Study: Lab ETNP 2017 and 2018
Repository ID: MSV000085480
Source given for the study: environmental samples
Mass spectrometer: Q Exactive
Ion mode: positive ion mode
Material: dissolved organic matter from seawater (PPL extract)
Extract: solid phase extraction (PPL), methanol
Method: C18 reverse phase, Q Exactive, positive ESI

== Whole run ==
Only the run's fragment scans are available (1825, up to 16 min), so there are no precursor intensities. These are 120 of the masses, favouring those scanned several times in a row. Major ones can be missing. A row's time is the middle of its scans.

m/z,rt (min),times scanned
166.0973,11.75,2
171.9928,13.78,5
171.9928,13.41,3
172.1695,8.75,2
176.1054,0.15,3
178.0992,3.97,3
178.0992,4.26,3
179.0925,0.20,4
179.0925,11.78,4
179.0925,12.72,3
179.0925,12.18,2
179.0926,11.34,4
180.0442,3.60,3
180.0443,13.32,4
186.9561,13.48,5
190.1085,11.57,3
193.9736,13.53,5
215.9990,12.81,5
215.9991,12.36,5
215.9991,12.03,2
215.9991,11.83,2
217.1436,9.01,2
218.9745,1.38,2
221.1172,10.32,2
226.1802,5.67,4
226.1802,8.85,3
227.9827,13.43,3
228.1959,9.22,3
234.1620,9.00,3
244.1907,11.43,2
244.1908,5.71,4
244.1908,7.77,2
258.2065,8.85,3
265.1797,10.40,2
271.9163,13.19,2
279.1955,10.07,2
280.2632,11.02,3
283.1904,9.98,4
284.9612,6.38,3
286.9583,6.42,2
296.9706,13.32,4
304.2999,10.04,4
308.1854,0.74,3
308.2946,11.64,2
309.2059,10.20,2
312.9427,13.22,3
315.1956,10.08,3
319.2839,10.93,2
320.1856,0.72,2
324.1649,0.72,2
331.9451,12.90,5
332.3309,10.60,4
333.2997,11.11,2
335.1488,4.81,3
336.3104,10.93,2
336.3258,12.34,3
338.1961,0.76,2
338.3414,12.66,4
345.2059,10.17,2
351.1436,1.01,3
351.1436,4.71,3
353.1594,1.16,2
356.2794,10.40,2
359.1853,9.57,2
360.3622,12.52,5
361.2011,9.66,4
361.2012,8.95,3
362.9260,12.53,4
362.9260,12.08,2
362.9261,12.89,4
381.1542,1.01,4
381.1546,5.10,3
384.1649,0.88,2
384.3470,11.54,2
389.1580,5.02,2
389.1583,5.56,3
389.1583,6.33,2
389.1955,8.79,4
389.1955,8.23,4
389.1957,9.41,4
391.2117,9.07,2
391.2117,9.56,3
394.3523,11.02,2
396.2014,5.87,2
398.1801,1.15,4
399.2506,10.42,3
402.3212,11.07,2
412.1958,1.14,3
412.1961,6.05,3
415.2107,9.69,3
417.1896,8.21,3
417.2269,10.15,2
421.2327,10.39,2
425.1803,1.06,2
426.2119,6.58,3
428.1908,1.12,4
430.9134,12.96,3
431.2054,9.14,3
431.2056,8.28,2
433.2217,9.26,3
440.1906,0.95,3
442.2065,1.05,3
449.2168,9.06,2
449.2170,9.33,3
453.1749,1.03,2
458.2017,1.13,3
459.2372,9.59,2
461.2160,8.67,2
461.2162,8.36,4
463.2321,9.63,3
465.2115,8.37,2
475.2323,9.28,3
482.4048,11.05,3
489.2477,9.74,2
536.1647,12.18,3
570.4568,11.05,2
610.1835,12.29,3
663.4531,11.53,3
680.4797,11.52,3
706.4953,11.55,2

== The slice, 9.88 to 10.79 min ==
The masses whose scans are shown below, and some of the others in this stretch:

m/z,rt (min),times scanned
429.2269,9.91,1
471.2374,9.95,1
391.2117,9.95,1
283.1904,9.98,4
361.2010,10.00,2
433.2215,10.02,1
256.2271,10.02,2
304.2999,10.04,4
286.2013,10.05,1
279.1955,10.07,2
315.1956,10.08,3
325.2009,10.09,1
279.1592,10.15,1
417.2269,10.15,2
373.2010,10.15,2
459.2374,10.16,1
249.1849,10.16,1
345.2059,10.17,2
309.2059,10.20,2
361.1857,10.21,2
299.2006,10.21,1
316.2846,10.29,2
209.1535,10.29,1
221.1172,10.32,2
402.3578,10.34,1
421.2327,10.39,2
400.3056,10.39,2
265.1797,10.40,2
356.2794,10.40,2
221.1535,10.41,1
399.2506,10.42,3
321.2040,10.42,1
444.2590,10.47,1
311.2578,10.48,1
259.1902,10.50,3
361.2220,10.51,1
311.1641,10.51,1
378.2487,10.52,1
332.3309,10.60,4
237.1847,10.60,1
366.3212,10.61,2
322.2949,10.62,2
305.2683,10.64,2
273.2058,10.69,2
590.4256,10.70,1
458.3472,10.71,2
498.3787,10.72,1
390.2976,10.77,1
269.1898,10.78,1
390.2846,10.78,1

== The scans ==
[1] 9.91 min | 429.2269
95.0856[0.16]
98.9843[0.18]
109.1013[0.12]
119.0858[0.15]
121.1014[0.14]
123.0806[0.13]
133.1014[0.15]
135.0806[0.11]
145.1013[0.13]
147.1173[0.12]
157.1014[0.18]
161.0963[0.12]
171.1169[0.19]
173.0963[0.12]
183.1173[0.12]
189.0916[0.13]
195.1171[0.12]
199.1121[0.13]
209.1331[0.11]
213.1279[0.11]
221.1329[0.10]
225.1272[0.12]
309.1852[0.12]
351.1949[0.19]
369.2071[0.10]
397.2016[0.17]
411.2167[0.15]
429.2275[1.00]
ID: Composition C25H33O6+; not identified further. Confidence 0.98.
Possible structures (probability): COC(=O)C1CC2=CC(=O)CCC2(C)CC12C1OC1CC1(C)C2CCC12CCC(=O)O2 as [M+H]+ (0.15); andilesin A, CC1(C)OC(=O)C=CC2(C)C1CCC13CC4(C)C(=O)C(C)(CC21)C31COC(=O)C1C4O as [M+H]+ (0.13); C=C1C2CCC3(C)C(C(C)=O)OC(=O)CC13OC1CC(=O)C(C)(C)C(CC(=O)OC)C12C as [M+H-H2O]+ (0.11); Insuetolide A, CC12CC3C(=O)OCC34OC3(CCC5C(C)(C)OC(=O)C=CC5(C)C3CC4(C)C1=O)C2 as [M+H]+ (0.08); other (0.53)
Peak formulas, by exact mass: 95.0856 C7H11+; 109.1013 C8H13+; 119.0858 C9H11+; 121.1014 C9H13+; 123.0806 C8H11O+; 133.1014 C10H13+; 135.0806 C9H11O+; 145.1013 C11H13+; 147.1173 C11H15+; 157.1014 C12H13+; 161.0963 C11H13O+; 171.1169 C13H15+; 173.0963 C12H13O+; 183.1173 C14H15+; 189.0916 C12H13O2+; 195.1171 C15H15+; 199.1121 C14H15O+; 209.1331 C16H17+; 213.1279 C15H17O+; 221.1329 C17H17+; 225.1272 C16H17O+; 309.1852 C21H25O2+; 351.1949 C23H27O3+ (C2H6O3 lost); 369.2071 C23H29O4+ (C2H4O2 lost); 397.2016 C24H29O5+ (CH4O lost); 411.2167 C25H31O5+ (H2O lost); 429.2275 C25H33O6+ (precursor)

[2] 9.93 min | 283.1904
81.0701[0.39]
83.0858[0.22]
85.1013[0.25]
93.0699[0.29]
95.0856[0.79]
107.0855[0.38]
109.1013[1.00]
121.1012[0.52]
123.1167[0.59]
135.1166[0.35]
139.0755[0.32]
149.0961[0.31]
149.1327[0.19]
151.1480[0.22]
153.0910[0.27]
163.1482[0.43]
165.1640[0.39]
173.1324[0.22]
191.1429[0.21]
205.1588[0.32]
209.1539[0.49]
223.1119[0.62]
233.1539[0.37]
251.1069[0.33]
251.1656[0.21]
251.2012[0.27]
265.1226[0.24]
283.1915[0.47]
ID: Likely formula C16H26O4 ([M+H]+, ion C16H27O4+). Confidence 0.86.
Peak formulas, by exact mass: 81.0701 C6H9+; 83.0858 C6H11+; 85.1013 C6H13+; 93.0699 C7H9+; 95.0856 C7H11+; 107.0855 C8H11+; 109.1013 C8H13+; 121.1012 C9H13+; 123.1167 C9H15+; 135.1166 C10H15+; 139.0755 C8H11O2+; 149.0961 C10H13O+; 149.1327 C11H17+; 151.1480 C11H19+; 153.0910 C9H13O2+; 163.1482 C12H19+; 165.1640 C12H21+; 173.1324 C13H17+; 191.1429 C13H19O+ (C3H8O3 lost); 205.1588 C14H21O+ (C2H6O3 lost); 209.1539 C13H21O2+ (C3H6O2 lost); 233.1539 C15H21O2+; 283.1915 C16H27O4+ (precursor)

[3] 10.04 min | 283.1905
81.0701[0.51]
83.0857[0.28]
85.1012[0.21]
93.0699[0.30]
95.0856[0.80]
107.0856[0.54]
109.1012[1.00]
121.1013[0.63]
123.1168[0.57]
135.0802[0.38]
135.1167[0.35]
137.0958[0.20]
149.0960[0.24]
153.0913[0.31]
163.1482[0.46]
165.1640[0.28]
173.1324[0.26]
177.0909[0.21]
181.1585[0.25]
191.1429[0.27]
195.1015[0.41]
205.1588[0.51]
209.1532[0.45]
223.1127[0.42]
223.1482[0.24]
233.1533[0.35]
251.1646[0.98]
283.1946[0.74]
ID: Neutral losses: CH4O to 251.1646. Formula candidates: C16H27O4+ 0.84. If right, neutral C16H26O4, [M+H]+. If C16H27O4+: assigned product ions: 251.1646 C15H23O3+, 233.1533 C15H21O2+, 209.1532 C13H21O2+, 205.1588 C14H21O+, 195.1015 C11H15O3+, 191.1429 C13H19O+, 181.1585 C12H21O+, 173.1324 C13H17+, 165.1640 C12H21+, 163.1482 C12H19+, 153.0913 C9H13O2+, 149.0960 C10H13O+, 137.0958 C9H13O+, 135.1167 C10H15+, 135.0802 C9H11O+, 123.1168 C9H15+, 121.1013 C9H13+, 109.1012 C8H13+, 107.0856 C8H11+, 95.0856 C7H11+, 93.0699 C7H9+, 85.1012 C6H13+, 83.0857 C6H11+, 81.0701 C6H9+. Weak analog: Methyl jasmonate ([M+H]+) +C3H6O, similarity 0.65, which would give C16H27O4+.

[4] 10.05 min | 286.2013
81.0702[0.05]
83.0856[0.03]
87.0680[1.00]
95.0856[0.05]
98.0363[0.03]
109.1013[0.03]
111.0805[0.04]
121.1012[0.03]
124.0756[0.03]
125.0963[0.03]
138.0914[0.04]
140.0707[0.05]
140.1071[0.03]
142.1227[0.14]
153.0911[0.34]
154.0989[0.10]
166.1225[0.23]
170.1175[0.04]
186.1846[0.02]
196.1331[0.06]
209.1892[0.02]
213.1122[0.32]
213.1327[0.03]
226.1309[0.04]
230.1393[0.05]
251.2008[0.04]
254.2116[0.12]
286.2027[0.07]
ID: Tentative composition C15H28NO4+. Confidence 0.84.
Peak formulas, by exact mass: 81.0702 C6H9+; 95.0856 C7H11+; 153.0911 C9H13O2+; 166.1225 C10H16NO+; 196.1331 C11H18NO2+ (C4H10O2 lost); 213.1122 C11H17O4+ (C4H11N lost); 230.1393 C11H20NO4+ (C4H8 lost); 286.2027 C15H28NO4+ (precursor)

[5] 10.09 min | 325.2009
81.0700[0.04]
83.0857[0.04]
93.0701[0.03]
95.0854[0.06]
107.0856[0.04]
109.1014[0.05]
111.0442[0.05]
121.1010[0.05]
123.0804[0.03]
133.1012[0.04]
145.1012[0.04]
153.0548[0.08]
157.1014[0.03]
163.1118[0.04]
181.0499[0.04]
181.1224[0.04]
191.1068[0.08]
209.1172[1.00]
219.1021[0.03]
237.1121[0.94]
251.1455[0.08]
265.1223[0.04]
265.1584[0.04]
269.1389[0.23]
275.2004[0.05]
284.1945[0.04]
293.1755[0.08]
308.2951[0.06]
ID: Likely formula C18H28O5 ([M+H]+, ion C18H29O5+). Confidence 0.81.
Peak formulas, by exact mass: 81.0700 C6H9+; 95.0854 C7H11+; 107.0856 C8H11+; 109.1014 C8H13+; 111.0442 C6H7O2+; 121.1010 C9H13+; 133.1012 C10H13+; 145.1012 C11H13+; 153.0548 C8H9O3+; 181.0499 C9H9O4+; 191.1068 C12H15O2+; 209.1172 C12H17O3+; 237.1121 C13H17O4+ (C5H12O lost); 269.1389 C14H21O5+ (C4H8 lost); 293.1755 C17H25O4+ (CH4O lost)

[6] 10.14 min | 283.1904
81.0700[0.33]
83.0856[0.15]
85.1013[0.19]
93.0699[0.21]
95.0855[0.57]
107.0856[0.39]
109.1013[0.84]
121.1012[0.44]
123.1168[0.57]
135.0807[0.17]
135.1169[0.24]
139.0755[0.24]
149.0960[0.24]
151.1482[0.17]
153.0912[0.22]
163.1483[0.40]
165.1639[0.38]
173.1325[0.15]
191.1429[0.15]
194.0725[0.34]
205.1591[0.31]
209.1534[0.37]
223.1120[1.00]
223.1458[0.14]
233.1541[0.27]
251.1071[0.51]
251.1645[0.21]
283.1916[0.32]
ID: Likely formula C16H26O4 ([M+H]+, ion C16H27O4+). Confidence 0.87.
Peak formulas, by exact mass: 81.0700 C6H9+; 83.0856 C6H11+; 85.1013 C6H13+; 93.0699 C7H9+; 95.0855 C7H11+; 107.0856 C8H11+; 109.1013 C8H13+; 121.1012 C9H13+; 123.1168 C9H15+; 135.0807 C9H11O+; 135.1169 C10H15+; 139.0755 C8H11O2+; 149.0960 C10H13O+; 151.1482 C11H19+; 153.0912 C9H13O2+; 163.1483 C12H19+; 165.1639 C12H21+; 173.1325 C13H17+; 191.1429 C13H19O+ (C3H8O3 lost); 205.1591 C14H21O+ (C2H6O3 lost); 209.1534 C13H21O2+ (C3H6O2 lost); 233.1541 C15H21O2+; 251.1645 C15H23O3+ (CH4O lost); 283.1916 C16H27O4+ (precursor)

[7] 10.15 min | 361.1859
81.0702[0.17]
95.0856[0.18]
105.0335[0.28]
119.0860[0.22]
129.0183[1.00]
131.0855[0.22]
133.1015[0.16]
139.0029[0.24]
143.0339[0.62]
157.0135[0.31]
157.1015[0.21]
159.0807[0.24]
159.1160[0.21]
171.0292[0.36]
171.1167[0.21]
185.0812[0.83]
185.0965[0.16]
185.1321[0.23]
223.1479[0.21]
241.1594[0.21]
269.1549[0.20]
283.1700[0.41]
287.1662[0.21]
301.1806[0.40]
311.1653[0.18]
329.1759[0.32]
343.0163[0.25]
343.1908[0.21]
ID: Tentative composition C17H29O8+. Confidence 0.54.
Peak formulas, by exact mass: 81.0702 C6H9+; 95.0856 C7H11+; 105.0335 C7H5O+; 119.0860 C9H11+; 129.0183 C5H5O4+; 131.0855 C10H11+; 133.1015 C10H13+; 143.0339 C6H7O4+; 157.0135 C6H5O5+; 157.1015 C12H13+; 159.0807 C11H11O+; 159.1160 C12H15+; 171.0292 C7H7O5+; 171.1167 C13H15+; 185.0812 C9H13O4+; 185.0965 C13H13O+; 185.1321 C14H17+

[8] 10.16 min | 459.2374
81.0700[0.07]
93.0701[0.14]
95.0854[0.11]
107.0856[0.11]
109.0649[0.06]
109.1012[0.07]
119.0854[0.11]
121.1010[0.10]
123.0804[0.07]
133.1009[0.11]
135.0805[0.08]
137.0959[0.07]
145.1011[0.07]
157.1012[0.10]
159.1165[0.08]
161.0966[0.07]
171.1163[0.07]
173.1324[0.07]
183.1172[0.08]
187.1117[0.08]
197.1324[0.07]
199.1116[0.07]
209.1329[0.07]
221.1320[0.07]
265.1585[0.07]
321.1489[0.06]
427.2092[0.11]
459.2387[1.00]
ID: Composition C26H35O7+; not identified further. Confidence 0.95.
Possible structures for C26H34O7 [M+H]+ (probability): COC(=O)C12CC(C)(O)C(=O)C(C)(CC3C(C)=C4CC(=O)OC(C)(C)C4=CCC31C)C21CO1 (0.08); Berkeleyone B, C=C1C2(C)CC3C4(C)CCC(=O)OC(C)(C)C4=CCC3(C)C1(C(=O)OC)C(=O)C(C)(O)C2=O (0.07); Asperterpene M, C=C1CC2C3(C)CCC(=O)C(C)(C)C3C(=O)CC2(C)C2(C(=O)OC)C(=O)C(C)OC(=O)C12C (0.04); other (0.81)
Peak formulas, by exact mass: 81.0700 C6H9+; 93.0701 C7H9+; 95.0854 C7H11+; 107.0856 C8H11+; 109.0649 C7H9O+; 109.1012 C8H13+; 119.0854 C9H11+; 121.1010 C9H13+; 123.0804 C8H11O+; 133.1009 C10H13+; 135.0805 C9H11O+; 137.0959 C9H13O+; 145.1011 C11H13+; 157.1012 C12H13+; 159.1165 C12H15+; 161.0966 C11H13O+; 171.1163 C13H15+; 173.1324 C13H17+; 183.1172 C14H15+; 187.1117 C13H15O+; 197.1324 C15H17+; 199.1116 C14H15O+; 209.1329 C16H17+; 221.1320 C17H17+; 265.1585 C19H21O+; 459.2387 C26H35O7+ (precursor)

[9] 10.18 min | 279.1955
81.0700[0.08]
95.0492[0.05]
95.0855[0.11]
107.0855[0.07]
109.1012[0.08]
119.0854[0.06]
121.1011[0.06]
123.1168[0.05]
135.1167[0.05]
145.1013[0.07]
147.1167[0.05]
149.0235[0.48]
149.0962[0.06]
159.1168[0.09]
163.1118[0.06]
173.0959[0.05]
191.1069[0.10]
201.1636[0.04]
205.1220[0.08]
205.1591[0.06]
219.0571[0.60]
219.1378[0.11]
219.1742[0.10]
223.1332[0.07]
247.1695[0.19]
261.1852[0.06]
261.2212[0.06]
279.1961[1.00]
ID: Likely formula C17H26O3 ([M+H]+, ion C17H27O3+). Confidence 0.84.
Peak formulas, by exact mass: 81.0700 C6H9+; 95.0492 C6H7O+; 95.0855 C7H11+; 107.0855 C8H11+; 109.1012 C8H13+; 119.0854 C9H11+; 121.1011 C9H13+; 123.1168 C9H15+; 135.1167 C10H15+; 145.1013 C11H13+; 147.1167 C11H15+; 149.0962 C10H13O+; 159.1168 C12H15+; 163.1118 C11H15O+; 191.1069 C12H15O2+ (C5H12O lost); 201.1636 C15H21+ (C2H6O3 lost); 205.1220 C13H17O2+ (C4H10O lost); 205.1591 C14H21O+ (C3H6O2 lost); 219.1378 C14H19O2+ (C3H8O lost); 219.1742 C15H23O+ (C2H4O2 lost); 223.1332 C13H19O3+ (C4H8 lost); 247.1695 C16H23O2+ (CH4O lost); 261.1852 C17H25O2+ (H2O lost); 279.1961 C17H27O3+ (precursor)

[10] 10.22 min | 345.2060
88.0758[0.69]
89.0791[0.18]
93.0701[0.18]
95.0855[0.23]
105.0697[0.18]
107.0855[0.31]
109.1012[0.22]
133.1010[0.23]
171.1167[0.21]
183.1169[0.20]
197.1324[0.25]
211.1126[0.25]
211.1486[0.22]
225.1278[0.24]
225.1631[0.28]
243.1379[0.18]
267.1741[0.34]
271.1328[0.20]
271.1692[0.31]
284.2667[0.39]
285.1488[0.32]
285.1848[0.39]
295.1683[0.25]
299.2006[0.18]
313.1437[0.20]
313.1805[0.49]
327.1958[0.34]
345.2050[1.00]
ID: Composition C21H29O4+; not identified further. Confidence 1.00.
Peak formulas, by exact mass: 93.0701 C7H9+; 95.0855 C7H11+; 105.0697 C8H9+; 107.0855 C8H11+; 109.1012 C8H13+; 133.1010 C10H13+; 171.1167 C13H15+; 183.1169 C14H15+; 197.1324 C15H17+; 211.1126 C15H15O+; 211.1486 C16H19+; 225.1278 C16H17O+; 225.1631 C17H21+; 243.1379 C16H19O2+; 267.1741 C19H23O+ (C2H6O3 lost); 271.1328 C17H19O3+ (C4H10O lost); 271.1692 C18H23O2+ (C3H6O2 lost); 285.1488 C18H21O3+ (C3H8O lost); 285.1848 C19H25O2+ (C2H4O2 lost); 295.1683 C20H23O2+; 299.2006 C20H27O2+ (CH2O2 lost); 313.1805 C20H25O3+ (CH4O lost); 327.1958 C21H27O3+ (H2O lost); 345.2050 C21H29O4+ (precursor)

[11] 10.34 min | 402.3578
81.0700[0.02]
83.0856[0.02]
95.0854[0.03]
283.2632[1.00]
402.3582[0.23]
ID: Composition C23H48NO4+; not identified further. Confidence 0.98.
Peak formulas, by exact mass: 283.2632 C18H35O2+; 402.3582 C23H48NO4+ (precursor)

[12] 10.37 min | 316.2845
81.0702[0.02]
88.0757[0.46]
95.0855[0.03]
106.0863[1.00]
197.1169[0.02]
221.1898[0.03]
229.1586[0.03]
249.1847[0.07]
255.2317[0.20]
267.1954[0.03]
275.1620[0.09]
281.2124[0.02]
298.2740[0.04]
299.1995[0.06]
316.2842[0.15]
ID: [M+H]+ of C18H37NO3; probably N,N-bis(2-hydroxyethyl)tetradecanamide, CCCCCCCCCCCCCC(=O)N(CCO)CCO or a near isomer. Confidence 0.72. Likely class: Fatty Acyls.
Peak formulas, by exact mass: 88.0757 C4H10NO+; 106.0863 C4H12NO2+; 255.2317 C16H31O2+ (C2H7NO lost); 298.2740 C18H36NO2+ (H2O lost); 316.2842 C18H38NO3+ (precursor)

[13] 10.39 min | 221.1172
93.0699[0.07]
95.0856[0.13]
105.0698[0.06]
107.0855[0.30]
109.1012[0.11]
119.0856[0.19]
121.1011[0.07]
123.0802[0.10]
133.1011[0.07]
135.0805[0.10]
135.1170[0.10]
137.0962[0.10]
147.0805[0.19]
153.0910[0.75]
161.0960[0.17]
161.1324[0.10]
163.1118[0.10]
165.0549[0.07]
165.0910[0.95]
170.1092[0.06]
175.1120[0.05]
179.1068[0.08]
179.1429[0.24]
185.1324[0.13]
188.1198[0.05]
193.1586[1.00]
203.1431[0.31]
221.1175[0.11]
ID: Composition C13H17O3+; not identified further. Confidence 1.00.
Peak formulas, by exact mass: 93.0699 C7H9+; 95.0856 C7H11+; 105.0698 C8H9+; 107.0855 C8H11+; 109.1012 C8H13+; 119.0856 C9H11+; 121.1011 C9H13+; 123.0802 C8H11O+ (C5H6O2 lost); 133.1011 C10H13+ (C3H4O3 lost); 135.0805 C9H11O+ (C4H6O2 lost); 135.1170 C10H15+ (C3H2O3 lost); 137.0962 C9H13O+ (C4H4O2 lost); 147.0805 C10H11O+ (C3H6O2 lost); 153.0910 C9H13O2+ (C4H4O lost); 161.0960 C11H13O+ (C2H4O2 lost); 163.1118 C11H15O+ (C2H2O2 lost); 165.0549 C9H9O3+ (C4H8 lost); 165.0910 C10H13O2+ (C3H4O lost); 175.1120 C12H15O+ (CH2O2 lost); 179.1068 C11H15O2+ (C2H2O lost); 221.1175 C13H17O3+ (precursor)

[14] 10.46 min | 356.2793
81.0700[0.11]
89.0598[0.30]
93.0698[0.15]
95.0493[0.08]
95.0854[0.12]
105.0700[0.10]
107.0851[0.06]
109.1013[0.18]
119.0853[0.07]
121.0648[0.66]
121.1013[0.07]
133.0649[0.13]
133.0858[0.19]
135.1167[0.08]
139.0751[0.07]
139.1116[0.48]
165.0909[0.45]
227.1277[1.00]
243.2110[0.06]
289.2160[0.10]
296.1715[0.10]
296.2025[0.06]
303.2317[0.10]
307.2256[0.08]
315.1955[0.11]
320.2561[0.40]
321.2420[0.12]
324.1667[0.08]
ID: Likely formula C20H34O4 ([M+NH4]+, ion C20H38NO4+). Confidence 0.83.
Peak formulas, by exact mass: 81.0700 C6H9+; 93.0698 C7H9+; 95.0493 C6H7O+; 95.0854 C7H11+; 105.0700 C8H9+; 107.0851 C8H11+; 109.1013 C8H13+; 119.0853 C9H11+; 121.0648 C8H9O+; 121.1013 C9H13+; 133.0649 C9H9O+; 135.1167 C10H15+; 139.0751 C8H11O2+; 139.1116 C9H15O+; 165.0909 C10H13O2+; 227.1277 C12H19O4+; 243.2110 C18H27+; 289.2160 C19H29O2+; 303.2317 C20H31O2+ (2 H2O + NH3 lost); 307.2256 C19H31O3+; 321.2420 C20H33O3+ (H2O + NH3 lost)

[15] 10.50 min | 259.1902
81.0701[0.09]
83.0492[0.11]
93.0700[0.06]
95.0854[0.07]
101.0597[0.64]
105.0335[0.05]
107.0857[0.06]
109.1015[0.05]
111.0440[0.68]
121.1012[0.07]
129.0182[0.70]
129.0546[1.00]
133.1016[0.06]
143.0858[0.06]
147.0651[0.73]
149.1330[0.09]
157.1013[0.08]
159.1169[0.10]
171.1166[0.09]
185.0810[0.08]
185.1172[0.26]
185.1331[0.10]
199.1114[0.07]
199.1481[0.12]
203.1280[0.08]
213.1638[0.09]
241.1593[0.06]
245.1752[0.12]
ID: Likely formula C14H26O4 ([M+H]+, ion C14H27O4+). Confidence 0.98.
Possible structures for C14H26O4 [M+H]+ (probability): Diisobutyl adipate, CC(C)COC(=O)CCCCC(=O)OCC(C)C (0.09); dibutyladipate, CCCCOC(=O)CCCCC(=O)OCCCC (0.07); other (0.84)
Peak formulas, by exact mass: 81.0701 C6H9+; 83.0492 C5H7O+; 93.0700 C7H9+; 95.0854 C7H11+; 101.0597 C5H9O2+; 105.0335 C7H5O+; 107.0857 C8H11+; 109.1015 C8H13+; 111.0440 C6H7O2+; 121.1012 C9H13+; 129.0546 C6H9O3+; 133.1016 C10H13+; 143.0858 C11H11+; 147.0651 C6H11O4+; 149.1330 C11H17+; 157.1013 C12H13+; 159.1169 C12H15+; 171.1166 C13H15+; 185.1172 C10H17O3+ (C4H10O lost); 203.1280 C10H19O4+ (C4H8 lost); 245.1752 C13H25O4+ (CH2 lost)

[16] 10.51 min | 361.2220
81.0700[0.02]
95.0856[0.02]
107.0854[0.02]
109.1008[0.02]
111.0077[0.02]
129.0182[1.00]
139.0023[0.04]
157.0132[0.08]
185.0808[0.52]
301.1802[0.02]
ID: Tributyl citrate, CCCCOC(=O)CC(O)(CC(=O)OCCCC)C(=O)OCCCC or a close isomer (C18H32O7, [M+H]+). Confidence 0.98. Likely class: Carboxylic acids and derivatives.
Possible structures for C18H32O7 [M+H]+ (probability): Tributyl citrate, CCCCOC(=O)CC(O)(CC(=O)OCCCC)C(=O)OCCCC (0.29); tris(2-methylpropyl) 2-hydroxypropane-1,2,3-tricarboxylate, CC(C)COC(=O)CC(O)(CC(=O)OCC(C)C)C(=O)OCC(C)C (0.04); other (0.67)
Peak formulas, by exact mass: 129.0182 C5H5O4+; 157.0132 C6H5O5+; 185.0808 C9H13O4+

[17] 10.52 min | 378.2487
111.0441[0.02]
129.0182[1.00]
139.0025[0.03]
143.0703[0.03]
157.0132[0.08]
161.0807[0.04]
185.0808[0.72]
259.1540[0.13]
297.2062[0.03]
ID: Appears at about the same time as scan 16, and the two masses fit one molecule, C18H32O7, as [M+H]+ there and [M+NH4]+ here. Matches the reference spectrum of Tributyl citrate. Formula C18H32O7, ion [M+NH4]+, structure CCCCOC(=O)CC(O)(CC(=O)OCCCC)C(=O)OCCCC. (Carboxylic acids and derivatives).
Peak formulas, by exact mass: 129.0182 C5H5O4+; 157.0132 C6H5O5+; 185.0808 C9H13O4+; 259.1540 C13H23O5+

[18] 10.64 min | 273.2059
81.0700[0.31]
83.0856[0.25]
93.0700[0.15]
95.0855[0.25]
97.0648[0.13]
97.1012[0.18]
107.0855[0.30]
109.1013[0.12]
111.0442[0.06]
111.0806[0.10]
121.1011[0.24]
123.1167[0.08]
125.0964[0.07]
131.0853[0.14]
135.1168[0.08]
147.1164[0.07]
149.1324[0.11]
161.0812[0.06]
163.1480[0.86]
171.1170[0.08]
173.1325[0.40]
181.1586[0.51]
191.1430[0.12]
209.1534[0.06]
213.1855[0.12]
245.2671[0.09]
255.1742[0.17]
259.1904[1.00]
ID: Likely formula C15H28O4 ([M+H]+, ion C15H29O4+). Confidence 0.98. Likely class: Fatty Acyls.
Possible structures for C15H28O4 [M+H]+ (probability): Dimethyl brassylate, COC(=O)CCCCCCCCCCCC(=O)OC (0.15); other (0.85)
Peak formulas, by exact mass: 81.0700 C6H9+; 83.0856 C6H11+; 93.0700 C7H9+; 95.0855 C7H11+; 97.0648 C6H9O+; 97.1012 C7H13+; 107.0855 C8H11+; 109.1013 C8H13+; 111.0442 C6H7O2+; 111.0806 C7H11O+; 121.1011 C9H13+; 123.1167 C9H15+; 125.0964 C8H13O+; 131.0853 C10H11+; 135.1168 C10H15+; 147.1164 C11H15+; 149.1324 C11H17+; 161.0812 C7H13O4+; 163.1480 C12H19+; 171.1170 C13H15+; 173.1325 C13H17+; 181.1586 C12H21O+ (C3H8O3 lost); 191.1430 C13H19O+; 209.1534 C13H21O2+; 213.1855 C13H25O2+ (C2H4O2 lost); 259.1904 C14H27O4+ (CH2 lost)

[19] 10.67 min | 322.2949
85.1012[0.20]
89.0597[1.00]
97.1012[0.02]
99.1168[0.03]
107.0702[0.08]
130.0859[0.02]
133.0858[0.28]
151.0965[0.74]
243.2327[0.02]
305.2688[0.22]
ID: Tentatively 2-[2-(2-undecoxyethoxy)ethoxy]ethanol, CCCCCCCCCCCOCCOCCOCCO or a related isomer (C17H36O4, [M+NH4]+). Confidence 0.69. Likely class: Organooxygen compounds.
Peak formulas, by exact mass: 85.1012 C6H13+; 107.0702 C4H11O3+; 151.0965 C6H15O4+; 305.2688 C17H37O4+ (NH3 lost)

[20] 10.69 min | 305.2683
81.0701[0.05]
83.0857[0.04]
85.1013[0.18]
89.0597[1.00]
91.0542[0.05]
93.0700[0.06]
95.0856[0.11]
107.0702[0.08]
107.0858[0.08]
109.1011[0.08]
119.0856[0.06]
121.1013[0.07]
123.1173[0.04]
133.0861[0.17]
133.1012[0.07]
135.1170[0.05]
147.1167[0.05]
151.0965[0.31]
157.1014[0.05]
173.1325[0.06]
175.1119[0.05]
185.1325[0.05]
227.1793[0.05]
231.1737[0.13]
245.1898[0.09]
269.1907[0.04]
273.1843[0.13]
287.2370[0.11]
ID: Elutes with scan 19, and together they fit one molecule, C17H36O4, as [M+NH4]+ there and [M+H]+ here. Tentatively 2-[2-(2-undecoxyethoxy)ethoxy]ethanol, CCCCCCCCCCCOCCOCCOCCO or a related isomer (C17H36O4, [M+H]+). Confidence 0.65. Likely class: Organooxygen compounds.
Peak formulas, by exact mass: 81.0701 C6H9+; 83.0857 C6H11+; 85.1013 C6H13+; 91.0542 C7H7+; 93.0700 C7H9+; 95.0856 C7H11+; 107.0702 C4H11O3+; 107.0858 C8H11+; 109.1011 C8H13+; 119.0856 C9H11+; 121.1013 C9H13+; 123.1173 C9H15+; 133.1012 C10H13+; 135.1170 C10H15+; 147.1167 C11H15+; 151.0965 C6H15O4+

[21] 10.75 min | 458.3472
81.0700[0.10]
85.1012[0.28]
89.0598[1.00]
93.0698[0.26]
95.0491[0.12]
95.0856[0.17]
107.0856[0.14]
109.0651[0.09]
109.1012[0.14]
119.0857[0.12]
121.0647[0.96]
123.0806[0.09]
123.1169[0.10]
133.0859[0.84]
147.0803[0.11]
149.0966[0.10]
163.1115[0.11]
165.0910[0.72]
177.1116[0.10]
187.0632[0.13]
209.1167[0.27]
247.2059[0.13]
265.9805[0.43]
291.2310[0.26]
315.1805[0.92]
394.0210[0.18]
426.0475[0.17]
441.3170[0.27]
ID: Likely formula C25H44O6 ([M+NH4]+, ion C25H48NO6+). Confidence 0.96. Likely class: Benzene and substituted derivatives.
Possible structures for C25H44O6 [M+NH4]+ (probability): CCCCCCC(C)(C)c1ccc(OCCOCCOCCOCCOCCO)cc1 (0.28); CCCCCCCCCc1ccc(OCCOCCOCCOCCOCCO)cc1 (0.14); other (0.58)
Peak formulas, by exact mass: 81.0700 C6H9+; 85.1012 C6H13+; 93.0698 C7H9+; 95.0491 C6H7O+; 95.0856 C7H11+; 107.0856 C8H11+; 109.0651 C7H9O+; 109.1012 C8H13+; 119.0857 C9H11+; 121.0647 C8H9O+; 123.0806 C8H11O+; 123.1169 C9H15+; 147.0803 C10H11O+; 149.0966 C10H13O+; 163.1115 C11H15O+; 165.0910 C10H13O2+; 209.1167 C12H17O3+; 247.2059 C17H27O+; 315.1805 C16H27O6+

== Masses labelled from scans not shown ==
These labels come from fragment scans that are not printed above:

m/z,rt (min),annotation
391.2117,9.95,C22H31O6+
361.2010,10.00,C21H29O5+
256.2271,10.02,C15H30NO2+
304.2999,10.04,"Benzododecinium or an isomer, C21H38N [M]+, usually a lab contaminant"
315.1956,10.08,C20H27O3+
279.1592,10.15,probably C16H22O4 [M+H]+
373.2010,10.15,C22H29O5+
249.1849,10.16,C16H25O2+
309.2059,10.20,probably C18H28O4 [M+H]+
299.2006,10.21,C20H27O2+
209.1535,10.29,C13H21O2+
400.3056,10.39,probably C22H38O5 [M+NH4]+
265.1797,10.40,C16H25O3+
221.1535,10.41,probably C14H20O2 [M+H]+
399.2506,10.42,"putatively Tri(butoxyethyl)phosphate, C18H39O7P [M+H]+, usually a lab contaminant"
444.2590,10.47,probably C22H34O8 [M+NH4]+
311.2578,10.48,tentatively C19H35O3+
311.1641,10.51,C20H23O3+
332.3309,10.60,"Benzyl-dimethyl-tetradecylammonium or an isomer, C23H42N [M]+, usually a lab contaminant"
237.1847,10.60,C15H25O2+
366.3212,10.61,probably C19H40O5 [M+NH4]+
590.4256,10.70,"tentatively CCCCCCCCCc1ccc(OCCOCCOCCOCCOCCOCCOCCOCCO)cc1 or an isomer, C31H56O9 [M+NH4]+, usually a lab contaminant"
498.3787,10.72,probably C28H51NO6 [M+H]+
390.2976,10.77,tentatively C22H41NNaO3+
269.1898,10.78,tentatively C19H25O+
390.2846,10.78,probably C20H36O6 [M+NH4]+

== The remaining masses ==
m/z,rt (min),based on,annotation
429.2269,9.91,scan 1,C25H33O6+
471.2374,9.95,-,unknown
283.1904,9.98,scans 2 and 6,probably C16H26O4 [M+H]+
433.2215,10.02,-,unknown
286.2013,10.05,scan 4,tentatively C15H28NO4+
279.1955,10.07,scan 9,probably C17H26O3 [M+H]+
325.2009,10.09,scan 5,probably C18H28O5 [M+H]+
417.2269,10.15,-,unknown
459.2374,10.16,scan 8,C26H35O7+
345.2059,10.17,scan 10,C21H29O4+
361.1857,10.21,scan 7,tentatively C17H29O8+
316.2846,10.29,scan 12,"likely N,N-bis(2-hydroxyethyl)tetradecanamide or an isomer, C18H37NO3 [M+H]+, usually a lab contaminant"
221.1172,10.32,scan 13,C13H17O3+
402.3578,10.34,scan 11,C23H48NO4+
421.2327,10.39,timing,"probably [M+Na]+ of the molecule that gives 399.2506 (putatively Tri(butoxyethyl)phosphate), usually a lab contaminant"
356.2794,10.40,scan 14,probably C20H34O4 [M+NH4]+
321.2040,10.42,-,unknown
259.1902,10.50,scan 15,probably C14H26O4 [M+H]+
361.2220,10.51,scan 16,"Tributyl citrate or an isomer, C18H32O7 [M+H]+, usually a lab contaminant"
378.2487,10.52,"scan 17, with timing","probably [M+NH4]+ of the molecule that gives 361.2220 (Tributyl citrate or an isomer), usually a lab contaminant"
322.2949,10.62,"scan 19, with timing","probably [M+NH4]+ of the molecule that gives 305.2683 (tentatively 2-[2-(2-undecoxyethoxy)ethoxy]ethanol or an isomer), usually a lab contaminant"
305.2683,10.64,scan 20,"tentatively 2-[2-(2-undecoxyethoxy)ethoxy]ethanol or an isomer, C17H36O4 [M+H]+, usually a lab contaminant"
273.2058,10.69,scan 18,probably C15H28O4 [M+H]+
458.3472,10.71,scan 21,"probably C25H44O6 [M+NH4]+, in a PEG-type series, so probably a contaminant"

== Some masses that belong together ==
- At 10.42 min, 2 masses probably come from one molecule, putatively Tri(butoxyethyl)phosphate (C18H39O7P), usually a lab contaminant: 399.2506 [M+H]+ and 421.2327 [M+Na]+.
- At 10.51 min, 2 masses probably come from one molecule, Tributyl citrate or an isomer (C18H32O7), usually a lab contaminant: 361.2220 [M+H]+ and 378.2487 [M+NH4]+.
- At 10.64 min, 2 masses probably come from one molecule, tentatively 2-[2-(2-undecoxyethoxy)ethoxy]ethanol or an isomer (C17H36O4), usually a lab contaminant: 305.2683 [M+H]+ and 322.2949 [M+NH4]+.